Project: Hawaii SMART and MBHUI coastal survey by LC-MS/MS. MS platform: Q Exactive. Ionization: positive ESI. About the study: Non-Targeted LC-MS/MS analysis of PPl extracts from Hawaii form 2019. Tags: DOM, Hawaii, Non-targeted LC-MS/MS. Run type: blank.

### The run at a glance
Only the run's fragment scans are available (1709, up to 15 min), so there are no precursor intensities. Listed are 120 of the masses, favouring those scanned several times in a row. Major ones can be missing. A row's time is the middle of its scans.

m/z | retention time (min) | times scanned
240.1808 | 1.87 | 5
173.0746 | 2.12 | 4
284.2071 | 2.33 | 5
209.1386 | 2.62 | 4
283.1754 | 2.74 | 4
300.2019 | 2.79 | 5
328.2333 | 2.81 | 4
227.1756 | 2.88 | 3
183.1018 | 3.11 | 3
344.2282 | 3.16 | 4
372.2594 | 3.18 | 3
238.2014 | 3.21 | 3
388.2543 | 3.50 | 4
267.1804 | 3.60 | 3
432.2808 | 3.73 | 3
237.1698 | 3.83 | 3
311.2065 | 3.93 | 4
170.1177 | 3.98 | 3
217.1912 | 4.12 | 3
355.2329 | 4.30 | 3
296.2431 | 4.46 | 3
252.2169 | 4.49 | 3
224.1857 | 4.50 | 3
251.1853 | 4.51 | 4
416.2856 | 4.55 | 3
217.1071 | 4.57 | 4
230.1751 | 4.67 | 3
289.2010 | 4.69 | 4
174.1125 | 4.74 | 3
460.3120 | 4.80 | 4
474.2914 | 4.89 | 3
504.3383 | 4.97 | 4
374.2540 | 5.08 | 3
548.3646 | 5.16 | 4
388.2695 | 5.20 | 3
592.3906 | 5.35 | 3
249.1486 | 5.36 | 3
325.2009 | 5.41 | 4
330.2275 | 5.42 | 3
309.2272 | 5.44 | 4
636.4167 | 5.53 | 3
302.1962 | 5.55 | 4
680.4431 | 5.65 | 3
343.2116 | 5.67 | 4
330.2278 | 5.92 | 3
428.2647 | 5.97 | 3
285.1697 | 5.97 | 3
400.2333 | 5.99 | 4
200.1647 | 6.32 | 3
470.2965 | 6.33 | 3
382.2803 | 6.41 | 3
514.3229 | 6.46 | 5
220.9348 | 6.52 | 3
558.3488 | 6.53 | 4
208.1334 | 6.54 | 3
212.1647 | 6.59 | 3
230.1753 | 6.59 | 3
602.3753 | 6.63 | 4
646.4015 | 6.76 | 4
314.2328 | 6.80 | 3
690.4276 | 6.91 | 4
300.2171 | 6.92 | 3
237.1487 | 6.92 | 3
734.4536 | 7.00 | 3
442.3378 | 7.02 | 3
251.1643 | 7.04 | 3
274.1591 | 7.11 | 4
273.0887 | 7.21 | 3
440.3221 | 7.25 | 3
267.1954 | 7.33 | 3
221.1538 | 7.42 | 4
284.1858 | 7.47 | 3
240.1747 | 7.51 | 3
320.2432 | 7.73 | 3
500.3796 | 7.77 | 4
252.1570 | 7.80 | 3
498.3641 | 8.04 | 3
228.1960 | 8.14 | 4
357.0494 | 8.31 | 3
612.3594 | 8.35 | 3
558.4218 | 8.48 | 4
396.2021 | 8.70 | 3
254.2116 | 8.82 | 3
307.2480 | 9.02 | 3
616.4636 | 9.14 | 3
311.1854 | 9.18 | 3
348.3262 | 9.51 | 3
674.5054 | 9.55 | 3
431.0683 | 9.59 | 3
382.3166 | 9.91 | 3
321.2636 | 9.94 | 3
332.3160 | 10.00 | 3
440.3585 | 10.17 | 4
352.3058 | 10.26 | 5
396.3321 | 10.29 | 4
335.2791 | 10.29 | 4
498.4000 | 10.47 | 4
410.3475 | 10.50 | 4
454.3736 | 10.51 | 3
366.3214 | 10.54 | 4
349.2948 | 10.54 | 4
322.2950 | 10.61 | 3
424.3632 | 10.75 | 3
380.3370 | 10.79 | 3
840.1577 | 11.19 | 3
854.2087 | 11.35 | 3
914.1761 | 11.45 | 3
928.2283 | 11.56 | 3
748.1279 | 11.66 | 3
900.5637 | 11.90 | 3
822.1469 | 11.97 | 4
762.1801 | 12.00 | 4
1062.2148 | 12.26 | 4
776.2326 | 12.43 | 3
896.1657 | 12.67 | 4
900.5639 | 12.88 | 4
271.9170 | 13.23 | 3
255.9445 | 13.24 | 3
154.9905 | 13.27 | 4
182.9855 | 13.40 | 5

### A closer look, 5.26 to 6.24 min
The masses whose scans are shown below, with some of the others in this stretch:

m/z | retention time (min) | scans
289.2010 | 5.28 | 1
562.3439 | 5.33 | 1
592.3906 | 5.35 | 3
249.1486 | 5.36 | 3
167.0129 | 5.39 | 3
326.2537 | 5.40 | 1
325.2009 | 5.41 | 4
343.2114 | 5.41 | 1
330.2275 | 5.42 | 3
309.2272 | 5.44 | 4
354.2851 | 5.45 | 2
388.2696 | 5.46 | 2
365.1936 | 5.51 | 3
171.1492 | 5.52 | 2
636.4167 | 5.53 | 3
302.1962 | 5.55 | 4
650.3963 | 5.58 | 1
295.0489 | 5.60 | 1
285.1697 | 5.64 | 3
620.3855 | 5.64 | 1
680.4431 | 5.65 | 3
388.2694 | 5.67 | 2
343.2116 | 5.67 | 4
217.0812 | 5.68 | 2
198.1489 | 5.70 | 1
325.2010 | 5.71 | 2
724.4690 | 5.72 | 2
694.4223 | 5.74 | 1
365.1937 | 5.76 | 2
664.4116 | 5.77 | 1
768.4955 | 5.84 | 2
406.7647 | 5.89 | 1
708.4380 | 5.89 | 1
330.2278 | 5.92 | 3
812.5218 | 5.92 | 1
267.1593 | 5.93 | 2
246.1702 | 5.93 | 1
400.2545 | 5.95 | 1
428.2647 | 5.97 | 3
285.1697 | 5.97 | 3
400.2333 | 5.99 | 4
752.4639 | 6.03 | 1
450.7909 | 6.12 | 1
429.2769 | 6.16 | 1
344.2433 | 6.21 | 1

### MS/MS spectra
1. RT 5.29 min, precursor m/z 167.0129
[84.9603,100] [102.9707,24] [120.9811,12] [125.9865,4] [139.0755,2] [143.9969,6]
Likely inorganic or metal-containing ion. Confidence 0.80.

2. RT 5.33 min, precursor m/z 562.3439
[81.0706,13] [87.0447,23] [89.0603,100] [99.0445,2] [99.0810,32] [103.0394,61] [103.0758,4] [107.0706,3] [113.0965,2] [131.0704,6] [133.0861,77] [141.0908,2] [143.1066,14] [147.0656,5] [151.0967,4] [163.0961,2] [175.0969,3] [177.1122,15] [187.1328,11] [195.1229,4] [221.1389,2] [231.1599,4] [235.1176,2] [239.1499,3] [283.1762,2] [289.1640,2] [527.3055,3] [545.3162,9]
C24H52NO13+; most likely C24H48O13 as [M+NH4]+. No structure assigned. Confidence 1.00.
Peak formulas, by exact mass: 545.3162 = C24H49O13+ loss of NH3; 187.1328 = C10H19O3+; 177.1122 = C8H17O4+; 147.0656 = C6H11O4+; 143.1066 = C8H15O2+; 133.0861 = C6H13O3+; 131.0704 = C6H11O3+; 103.0758 = C5H11O2+; 103.0394 = C4H7O3+; 99.0810 = C6H11O+; 89.0603 = C4H9O2+; 87.0447 = C4H7O2+; 81.0706 = C6H9+

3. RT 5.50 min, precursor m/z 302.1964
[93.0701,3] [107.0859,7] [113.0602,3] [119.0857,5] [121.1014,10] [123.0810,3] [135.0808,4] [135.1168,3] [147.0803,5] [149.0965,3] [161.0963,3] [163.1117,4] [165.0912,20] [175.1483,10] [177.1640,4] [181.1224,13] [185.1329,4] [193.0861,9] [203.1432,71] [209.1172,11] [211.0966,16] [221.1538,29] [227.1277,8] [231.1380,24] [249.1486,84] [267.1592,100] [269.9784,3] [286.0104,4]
Ion formula C15H28NO5+; adduct and structure open. Confidence 1.00.
Peak formulas, by exact mass: 267.1592 = C15H23O4+ loss of H2O + NH3; 249.1486 = C15H21O3+ loss of 2 H2O + NH3; 231.1380 = C15H19O2+; 227.1277 = C12H19O4+ loss of C3H9NO; 221.1538 = C14H21O2+; 209.1172 = C12H17O3+; 203.1432 = C14H19O+; 181.1224 = C11H17O2+ loss of C4H11NO3; 177.1640 = C13H21+ loss of C2H7NO5; 175.1483 = C13H19+; 165.0912 = C10H13O2+; 147.0803 = C10H11O+; 135.0808 = C9H11O+; 121.1014 = C9H13+ loss of C6H15NO5; 119.0857 = C9H11+; 107.0859 = C8H11+ loss of C7H17NO5

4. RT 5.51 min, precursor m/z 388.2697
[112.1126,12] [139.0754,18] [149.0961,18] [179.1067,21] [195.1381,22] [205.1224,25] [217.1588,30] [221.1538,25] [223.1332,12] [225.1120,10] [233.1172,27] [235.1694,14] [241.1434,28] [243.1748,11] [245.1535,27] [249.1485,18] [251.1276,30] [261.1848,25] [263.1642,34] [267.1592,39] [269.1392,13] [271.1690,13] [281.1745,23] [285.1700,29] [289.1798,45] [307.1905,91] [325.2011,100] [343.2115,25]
Tentative composition C20H38NO6+. Confidence 0.52.
Peak formulas, by exact mass: 343.2115 = C18H31O6+ loss of C2H7N; 325.2011 = C18H29O5+; 307.1905 = C18H27O4+; 289.1798 = C18H25O3+; 285.1700 = C15H25O5+ loss of C5H13NO; 271.1690 = C18H23O2+; 261.1848 = C17H25O2+; 243.1748 = C17H23O+; 241.1434 = C13H21O4+ loss of C7H17NO2; 205.1224 = C13H17O2+; 195.1381 = C12H19O2+ loss of C8H19NO4; 179.1067 = C11H15O2+; 149.0961 = C10H13O+; 139.0754 = C8H11O2+

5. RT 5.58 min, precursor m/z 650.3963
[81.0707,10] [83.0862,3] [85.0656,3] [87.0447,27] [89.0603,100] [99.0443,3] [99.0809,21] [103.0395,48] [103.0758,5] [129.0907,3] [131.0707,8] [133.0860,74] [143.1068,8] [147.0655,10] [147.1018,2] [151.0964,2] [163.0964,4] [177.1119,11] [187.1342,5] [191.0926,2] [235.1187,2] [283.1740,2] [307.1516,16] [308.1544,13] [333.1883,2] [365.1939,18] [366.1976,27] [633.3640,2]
C28H60NO15+; most likely C28H56O15 as [M+NH4]+. No structure assigned. Confidence 0.94.
Peak formulas, by exact mass: 187.1342 = C10H19O3+; 177.1119 = C8H17O4+; 147.0655 = C6H11O4+; 143.1068 = C8H15O2+; 133.0860 = C6H13O3+; 131.0707 = C6H11O3+; 103.0758 = C5H11O2+; 103.0395 = C4H7O3+; 99.0809 = C6H11O+; 89.0603 = C4H9O2+; 87.0447 = C4H7O2+; 81.0707 = C6H9+

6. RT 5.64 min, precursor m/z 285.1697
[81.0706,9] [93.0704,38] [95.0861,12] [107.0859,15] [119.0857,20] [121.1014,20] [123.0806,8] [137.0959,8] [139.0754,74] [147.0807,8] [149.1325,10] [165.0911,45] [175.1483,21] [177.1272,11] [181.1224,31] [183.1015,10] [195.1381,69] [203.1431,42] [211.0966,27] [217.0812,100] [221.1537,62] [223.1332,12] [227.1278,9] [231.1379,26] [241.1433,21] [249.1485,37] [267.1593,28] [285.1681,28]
C15H25O5+; most likely C15H24O5 as [M+H]+. No structure assigned. Confidence 0.95.
Peak formulas, by exact mass: 285.1681 = precursor; 267.1593 = C15H23O4+ loss of H2O; 249.1485 = C15H21O3+ loss of 2 H2O; 241.1433 = C13H21O4+ loss of C2H4O; 231.1379 = C15H19O2+ loss of 3 H2O; 227.1278 = C12H19O4+ loss of C3H6O; 223.1332 = C13H19O3+ loss of C2H6O2; 221.1537 = C14H21O2+ loss of CH2O2 + H2O; 211.0966 = C11H15O4+ loss of C4H10O; 203.1431 = C14H19O+; 195.1381 = C12H19O2+ loss of C3H6O3; 183.1015 = C10H15O3+ loss of C5H10O2; 181.1224 = C11H17O2+ loss of C4H8O3; 177.1272 = C12H17O+ loss of C3H8O4; 175.1483 = C13H19+ loss of C2H6O5; 165.0911 = C10H13O2+ loss of C5H12O3; 149.1325 = C11H17+ loss of C4H8O5; 147.0807 = C10H11O+; 139.0754 = C8H11O2+ loss of C7H14O3; 137.0959 = C9H13O+ loss of C6H12O4; 123.0806 = C8H11O+ loss of C7H14O4; 121.1014 = C9H13+ loss of C6H12O5; 119.0857 = C9H11+ loss of C6H14O5; 107.0859 = C8H11+ loss of C7H14O5; 95.0861 = C7H11+ loss of C8H14O5; 93.0704 = C7H9+ loss of C8H16O5; 81.0706 = C6H9+

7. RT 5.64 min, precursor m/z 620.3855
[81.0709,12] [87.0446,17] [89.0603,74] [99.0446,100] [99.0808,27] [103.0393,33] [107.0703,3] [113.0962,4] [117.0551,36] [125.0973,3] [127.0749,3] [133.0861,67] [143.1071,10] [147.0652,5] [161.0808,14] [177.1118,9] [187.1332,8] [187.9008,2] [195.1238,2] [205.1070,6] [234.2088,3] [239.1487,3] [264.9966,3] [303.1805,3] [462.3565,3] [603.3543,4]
C27H58NO14+; most likely C27H54O14 as [M+NH4]+. No structure assigned. Confidence 0.95.
Peak formulas, by exact mass: 205.1070 = C9H17O5+; 187.1332 = C10H19O3+; 177.1118 = C8H17O4+; 161.0808 = C7H13O4+; 147.0652 = C6H11O4+; 143.1071 = C8H15O2+; 133.0861 = C6H13O3+; 117.0551 = C5H9O3+; 103.0393 = C4H7O3+; 99.0808 = C6H11O+; 99.0446 = C5H7O2+; 89.0603 = C4H9O2+; 87.0446 = C4H7O2+; 81.0709 = C6H9+

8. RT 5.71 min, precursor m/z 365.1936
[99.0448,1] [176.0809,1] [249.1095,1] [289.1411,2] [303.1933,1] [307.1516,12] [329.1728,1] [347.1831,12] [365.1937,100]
C18H30NaO6+; most likely C18H30O6 as [M+Na]+. No structure assigned. Confidence 0.98.
Peak formulas, by exact mass: 365.1937 = precursor; 347.1831 = C18H28NaO5+ loss of H2O; 307.1516 = C15H24NaO5+ loss of C3H6O; 303.1933 = C17H28NaO3+ loss of CH2O3; 289.1411 = C15H22NaO4+ loss of C3H8O2; 249.1095 = C12H18NaO4+ loss of C6H12O2; 99.0448 = C5H7O2+
Candidates for C18H30O6 [M+Na]+, with the chance of each: 2,3-Dinor-TXB2 (LMFA03030003), CCCCCC(O)C=CC1OC(O)CC(O)C1CC=CCC(=O)O 6%; 2,3-Dinor-6-keto-prostaglandin F1 a, CCCCCC(O)C=CC1C(O)CC(O)C1CC(=O)CCC(=O)O 5%; something else 89%

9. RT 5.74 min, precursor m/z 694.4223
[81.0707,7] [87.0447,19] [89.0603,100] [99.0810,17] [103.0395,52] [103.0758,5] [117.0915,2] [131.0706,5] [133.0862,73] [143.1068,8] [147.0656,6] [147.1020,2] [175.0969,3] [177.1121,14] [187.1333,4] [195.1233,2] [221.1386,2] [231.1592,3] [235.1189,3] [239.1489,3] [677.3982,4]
C30H64NO16+; most likely C30H60O16 as [M+NH4]+. No structure assigned. Confidence 0.80.
Peak formulas, by exact mass: 187.1333 = C10H19O3+; 177.1121 = C8H17O4+; 147.0656 = C6H11O4+; 143.1068 = C8H15O2+; 133.0862 = C6H13O3+; 131.0706 = C6H11O3+; 103.0758 = C5H11O2+; 103.0395 = C4H7O3+; 99.0810 = C6H11O+; 89.0603 = C4H9O2+; 87.0447 = C4H7O2+; 81.0707 = C6H9+

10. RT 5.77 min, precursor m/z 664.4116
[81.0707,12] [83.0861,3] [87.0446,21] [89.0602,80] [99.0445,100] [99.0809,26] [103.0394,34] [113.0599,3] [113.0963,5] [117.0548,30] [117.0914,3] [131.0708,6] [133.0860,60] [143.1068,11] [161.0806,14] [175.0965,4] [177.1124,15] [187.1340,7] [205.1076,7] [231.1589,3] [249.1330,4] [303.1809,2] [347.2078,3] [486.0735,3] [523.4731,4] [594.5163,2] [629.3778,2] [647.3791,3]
C29H62NO15+; most likely C29H58O15 as [M+NH4]+. No structure assigned. Confidence 0.96.
Peak formulas, by exact mass: 205.1076 = C9H17O5+; 187.1340 = C10H19O3+; 177.1124 = C8H17O4+; 161.0806 = C7H13O4+; 143.1068 = C8H15O2+; 133.0860 = C6H13O3+; 131.0708 = C6H11O3+; 117.0548 = C5H9O3+; 113.0963 = C7H13O+; 103.0394 = C4H7O3+; 99.0809 = C6H11O+; 99.0445 = C5H7O2+; 89.0602 = C4H9O2+; 87.0446 = C4H7O2+; 81.0707 = C6H9+

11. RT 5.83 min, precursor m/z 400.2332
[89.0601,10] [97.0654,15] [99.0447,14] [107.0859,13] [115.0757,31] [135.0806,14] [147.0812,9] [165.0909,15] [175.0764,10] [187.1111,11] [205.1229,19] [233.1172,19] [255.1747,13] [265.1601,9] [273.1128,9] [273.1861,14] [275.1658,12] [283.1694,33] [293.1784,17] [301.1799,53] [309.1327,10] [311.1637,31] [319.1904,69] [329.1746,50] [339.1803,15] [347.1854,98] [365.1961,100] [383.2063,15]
C20H34NO7+; most likely C20H30O7 as [M+NH4]+. No structure assigned. Confidence 0.95.
Peak formulas, by exact mass: 383.2063 = C20H31O7+ loss of NH3; 365.1961 = C20H29O6+ loss of H2O + NH3; 347.1854 = C20H27O5+ loss of 2 H2O + NH3; 339.1803 = C18H27O6+ loss of C2H7NO; 329.1746 = C20H25O4+; 319.1904 = C19H27O4+; 311.1637 = C20H23O3+; 301.1799 = C19H25O3+; 283.1694 = C19H23O2+; 275.1658 = C17H23O3+; 273.1861 = C18H25O2+; 265.1601 = C19H21O+; 255.1747 = C18H23O+; 205.1229 = C13H17O2+ loss of C7H17NO5; 175.0764 = C11H11O2+; 165.0909 = C10H13O2+; 147.0812 = C10H11O+; 135.0806 = C9H11O+; 115.0757 = C6H11O2+; 107.0859 = C8H11+; 99.0447 = C5H7O2+; 97.0654 = C6H9O+; 89.0601 = C4H9O2+

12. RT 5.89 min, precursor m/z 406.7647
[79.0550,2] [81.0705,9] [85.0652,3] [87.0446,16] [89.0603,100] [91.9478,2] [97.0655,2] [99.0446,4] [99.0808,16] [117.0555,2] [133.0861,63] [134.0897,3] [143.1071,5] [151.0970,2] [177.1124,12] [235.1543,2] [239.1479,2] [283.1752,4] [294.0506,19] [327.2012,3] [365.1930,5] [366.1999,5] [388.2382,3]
Fragments with one fitting formula: 143.1071 C8H15O2+, 99.0808 C6H11O+, 89.0603 C4H9O2+, 87.0446 C4H7O2+, 81.0705 C6H9+. No confident formula. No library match.

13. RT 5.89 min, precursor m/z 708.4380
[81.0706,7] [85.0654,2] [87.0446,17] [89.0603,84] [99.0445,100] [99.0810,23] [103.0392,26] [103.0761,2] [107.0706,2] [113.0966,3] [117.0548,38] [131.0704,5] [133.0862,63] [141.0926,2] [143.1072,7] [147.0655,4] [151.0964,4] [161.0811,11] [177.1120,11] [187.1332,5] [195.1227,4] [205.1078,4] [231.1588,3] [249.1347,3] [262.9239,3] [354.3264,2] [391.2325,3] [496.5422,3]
C31H66NO16+; most likely C31H62O16 as [M+NH4]+. No structure assigned. Confidence 0.88.
Peak formulas, by exact mass: 205.1078 = C9H17O5+; 195.1227 = C8H19O5+; 187.1332 = C10H19O3+; 177.1120 = C8H17O4+; 161.0811 = C7H13O4+; 143.1072 = C8H15O2+; 133.0862 = C6H13O3+; 131.0704 = C6H11O3+; 117.0548 = C5H9O3+; 103.0392 = C4H7O3+; 99.0810 = C6H11O+; 99.0445 = C5H7O2+; 89.0603 = C4H9O2+; 87.0446 = C4H7O2+; 81.0706 = C6H9+

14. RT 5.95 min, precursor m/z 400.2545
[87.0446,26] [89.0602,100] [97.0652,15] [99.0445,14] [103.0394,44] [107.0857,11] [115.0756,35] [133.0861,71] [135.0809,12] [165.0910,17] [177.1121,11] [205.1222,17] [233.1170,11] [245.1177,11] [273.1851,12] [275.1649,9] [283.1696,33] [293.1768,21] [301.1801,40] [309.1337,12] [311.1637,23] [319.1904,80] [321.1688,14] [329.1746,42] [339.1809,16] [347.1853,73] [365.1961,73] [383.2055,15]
Fragments with one fitting formula: 135.0809 C9H11O+, 107.0857 C8H11+, 103.0394 C4H7O3+, 99.0445 C5H7O2+, 97.0652 C6H9O+, 89.0602 C4H9O2+, 87.0446 C4H7O2+. No confident formula. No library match.

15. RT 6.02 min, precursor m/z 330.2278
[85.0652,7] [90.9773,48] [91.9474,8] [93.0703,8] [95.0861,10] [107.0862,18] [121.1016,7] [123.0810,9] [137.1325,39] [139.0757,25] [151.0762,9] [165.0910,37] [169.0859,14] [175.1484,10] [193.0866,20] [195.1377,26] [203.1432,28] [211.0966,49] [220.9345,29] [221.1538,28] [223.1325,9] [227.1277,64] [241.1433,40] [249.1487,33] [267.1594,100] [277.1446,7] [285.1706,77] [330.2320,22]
C17H32NO5+; most likely C17H28O5 as [M+NH4]+. No structure assigned. Confidence 0.75.
Peak formulas, by exact mass: 330.2320 = precursor; 285.1706 = C15H25O5+ loss of C2H7N; 267.1594 = C15H23O4+; 249.1487 = C15H21O3+; 241.1433 = C13H21O4+ loss of C4H11NO; 227.1277 = C12H19O4+ loss of C5H13NO; 221.1538 = C14H21O2+; 203.1432 = C14H19O+; 195.1377 = C12H19O2+ loss of C5H13NO3; 175.1484 = C13H19+; 169.0859 = C9H13O3+ loss of C8H19NO2; 165.0910 = C10H13O2+; 151.0762 = C9H11O2+; 139.0757 = C8H11O2+ loss of C9H21NO3; 137.1325 = C10H17+ loss of C7H15NO5; 123.0810 = C8H11O+; 121.1016 = C9H13+; 107.0862 = C8H11+; 95.0861 = C7H11+; 93.0703 = C7H9+; 85.0652 = C5H9O+

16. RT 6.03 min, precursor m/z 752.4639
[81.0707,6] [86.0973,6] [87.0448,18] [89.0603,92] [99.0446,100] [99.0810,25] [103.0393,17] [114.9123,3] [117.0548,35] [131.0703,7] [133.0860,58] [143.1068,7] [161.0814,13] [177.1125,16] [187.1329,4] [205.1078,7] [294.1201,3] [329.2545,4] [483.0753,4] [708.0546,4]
C33H70NO17+; most likely C33H66O17 as [M+NH4]+. No structure assigned. Confidence 0.88.
Peak formulas, by exact mass: 205.1078 = C9H17O5+; 187.1329 = C10H19O3+; 177.1125 = C8H17O4+; 161.0814 = C7H13O4+; 143.1068 = C8H15O2+; 133.0860 = C6H13O3+; 131.0703 = C6H11O3+; 117.0548 = C5H9O3+; 103.0393 = C4H7O3+; 99.0810 = C6H11O+; 99.0446 = C5H7O2+; 89.0603 = C4H9O2+; 87.0448 = C4H7O2+; 81.0707 = C6H9+

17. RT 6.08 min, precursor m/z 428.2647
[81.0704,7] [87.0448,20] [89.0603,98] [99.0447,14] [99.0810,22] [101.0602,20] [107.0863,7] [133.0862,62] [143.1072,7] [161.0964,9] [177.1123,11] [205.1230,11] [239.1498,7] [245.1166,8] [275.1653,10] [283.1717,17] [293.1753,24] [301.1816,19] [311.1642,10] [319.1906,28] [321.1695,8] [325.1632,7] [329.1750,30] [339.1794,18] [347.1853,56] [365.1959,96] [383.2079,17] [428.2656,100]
C22H38NO7+; most likely C22H34O7 as [M+NH4]+. No structure assigned. Confidence 0.77.
Peak formulas, by exact mass: 428.2656 = precursor; 383.2079 = C20H31O7+ loss of C2H7N; 365.1959 = C20H29O6+; 347.1853 = C20H27O5+; 329.1750 = C20H25O4+; 319.1906 = C19H27O4+; 311.1642 = C20H23O3+; 301.1816 = C19H25O3+; 293.1753 = C17H25O4+ loss of C5H13NO3; 283.1717 = C19H23O2+; 239.1498 = C10H23O6+ loss of C12H15NO; 205.1230 = C13H17O2+; 177.1123 = C8H17O4+; 161.0964 = C11H13O+; 143.1072 = C8H15O2+; 133.0862 = C6H13O3+; 107.0863 = C8H11+; 101.0602 = C5H9O2+; 99.0810 = C6H11O+; 99.0447 = C5H7O2+; 89.0603 = C4H9O2+; 87.0448 = C4H7O2+; 81.0704 = C6H9+

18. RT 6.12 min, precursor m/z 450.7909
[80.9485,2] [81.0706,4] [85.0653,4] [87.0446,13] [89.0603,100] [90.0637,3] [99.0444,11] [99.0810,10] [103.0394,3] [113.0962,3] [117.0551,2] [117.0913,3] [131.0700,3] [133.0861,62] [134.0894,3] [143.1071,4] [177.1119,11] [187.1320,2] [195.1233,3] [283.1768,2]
Fragments with one fitting formula: 99.0810 C6H11O+, 99.0444 C5H7O2+, 89.0603 C4H9O2+, 87.0446 C4H7O2+. No confident formula. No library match.

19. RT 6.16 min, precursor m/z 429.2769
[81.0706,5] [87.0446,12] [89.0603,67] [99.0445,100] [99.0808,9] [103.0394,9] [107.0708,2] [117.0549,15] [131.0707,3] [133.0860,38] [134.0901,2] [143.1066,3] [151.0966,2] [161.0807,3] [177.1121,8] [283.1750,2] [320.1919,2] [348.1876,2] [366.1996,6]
Fragments with one fitting formula: 117.0549 C5H9O3+, 103.0394 C4H7O3+, 99.0808 C6H11O+, 99.0445 C5H7O2+, 89.0603 C4H9O2+, 87.0446 C4H7O2+, 81.0706 C6H9+. No confident formula. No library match.

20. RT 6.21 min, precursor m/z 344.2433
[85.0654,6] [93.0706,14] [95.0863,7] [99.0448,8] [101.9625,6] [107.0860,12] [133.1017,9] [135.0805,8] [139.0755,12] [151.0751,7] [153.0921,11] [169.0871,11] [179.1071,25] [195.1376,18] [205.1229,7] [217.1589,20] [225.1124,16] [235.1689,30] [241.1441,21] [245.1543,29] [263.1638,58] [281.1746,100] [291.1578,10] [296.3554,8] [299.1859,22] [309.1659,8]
C18H34NO5+; most likely C18H30O5 as [M+NH4]+. No structure assigned. Confidence 0.84.
Peak formulas, by exact mass: 299.1859 = C16H27O5+ loss of C2H7N; 281.1746 = C16H25O4+; 263.1638 = C16H23O3+; 245.1543 = C16H21O2+; 241.1441 = C13H21O4+ loss of C5H13NO; 235.1689 = C15H23O2+; 217.1589 = C15H21O+; 195.1376 = C12H19O2+ loss of C6H15NO3; 179.1071 = C11H15O2+; 169.0871 = C9H13O3+ loss of C9H21NO2; 153.0921 = C9H13O2+ loss of C9H21NO3; 151.0751 = C9H11O2+; 139.0755 = C8H11O2+; 135.0805 = C9H11O+; 133.1017 = C10H13+; 107.0860 = C8H11+; 99.0448 = C5H7O2+; 95.0863 = C7H11+; 93.0706 = C7H9+; 85.0654 = C5H9O+

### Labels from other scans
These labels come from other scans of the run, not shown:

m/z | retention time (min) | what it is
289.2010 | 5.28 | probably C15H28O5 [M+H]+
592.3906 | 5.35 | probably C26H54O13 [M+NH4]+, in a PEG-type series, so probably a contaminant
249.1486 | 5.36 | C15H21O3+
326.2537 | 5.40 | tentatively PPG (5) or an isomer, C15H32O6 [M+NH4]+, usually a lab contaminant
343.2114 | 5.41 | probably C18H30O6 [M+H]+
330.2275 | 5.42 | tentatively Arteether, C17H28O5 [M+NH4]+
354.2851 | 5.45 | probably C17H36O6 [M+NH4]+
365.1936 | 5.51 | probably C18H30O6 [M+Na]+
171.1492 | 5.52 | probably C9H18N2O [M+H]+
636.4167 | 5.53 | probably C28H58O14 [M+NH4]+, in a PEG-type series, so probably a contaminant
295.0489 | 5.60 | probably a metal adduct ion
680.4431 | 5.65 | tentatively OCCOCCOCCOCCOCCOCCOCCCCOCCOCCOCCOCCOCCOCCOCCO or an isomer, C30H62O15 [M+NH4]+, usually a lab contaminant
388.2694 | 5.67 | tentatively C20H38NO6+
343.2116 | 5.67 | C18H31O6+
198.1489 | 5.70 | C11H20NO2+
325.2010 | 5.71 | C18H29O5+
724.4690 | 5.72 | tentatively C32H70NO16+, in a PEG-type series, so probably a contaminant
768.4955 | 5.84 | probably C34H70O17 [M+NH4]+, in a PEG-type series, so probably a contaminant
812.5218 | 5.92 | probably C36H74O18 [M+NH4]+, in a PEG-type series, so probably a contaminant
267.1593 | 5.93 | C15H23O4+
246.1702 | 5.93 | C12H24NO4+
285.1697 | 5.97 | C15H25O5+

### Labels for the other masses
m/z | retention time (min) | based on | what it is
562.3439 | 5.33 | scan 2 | probably C24H48O13 [M+NH4]+
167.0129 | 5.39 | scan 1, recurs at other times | probably an inorganic or metal-containing ion (perhaps background, or a peak's tail)
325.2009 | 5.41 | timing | probably [M+H-H2O]+ of the molecule that gives 343.2114 (C18H30O6)
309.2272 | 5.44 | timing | probably [M+H]+ of the molecule that gives 326.2537 (tentatively PPG (5) or an isomer), usually a lab contaminant
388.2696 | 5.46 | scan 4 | tentatively C20H38NO6+
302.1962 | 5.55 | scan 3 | C15H28NO5+
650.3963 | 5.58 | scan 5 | probably C28H56O15 [M+NH4]+
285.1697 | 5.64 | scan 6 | probably C15H24O5 [M+H]+
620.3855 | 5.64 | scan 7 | probably C27H54O14 [M+NH4]+
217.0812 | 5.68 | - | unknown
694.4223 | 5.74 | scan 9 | probably C30H60O16 [M+NH4]+
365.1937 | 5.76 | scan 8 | probably C18H30O6 [M+Na]+
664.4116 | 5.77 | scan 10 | probably C29H58O15 [M+NH4]+
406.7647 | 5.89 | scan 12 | unknown
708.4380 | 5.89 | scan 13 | probably C31H62O16 [M+NH4]+
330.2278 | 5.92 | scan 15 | probably C17H28O5 [M+NH4]+
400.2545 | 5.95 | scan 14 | unknown
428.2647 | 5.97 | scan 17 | probably C22H34O7 [M+NH4]+
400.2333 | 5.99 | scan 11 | probably C20H30O7 [M+NH4]+
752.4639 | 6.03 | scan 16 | probably C33H66O17 [M+NH4]+
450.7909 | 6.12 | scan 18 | unknown
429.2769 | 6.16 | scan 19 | unknown
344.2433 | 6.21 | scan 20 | probably C18H30O5 [M+NH4]+

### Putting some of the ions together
- At 5.40 min, 2 masses probably come from one molecule, tentatively PPG (5) or an isomer (C15H32O6), usually a lab contaminant: 326.2537 [M+NH4]+ and 309.2272 [M+H]+.
- At 5.41 min, 2 masses probably come from one molecule, C18H30O6: 343.2114 [M+H]+ and 325.2009 [M+H-H2O]+.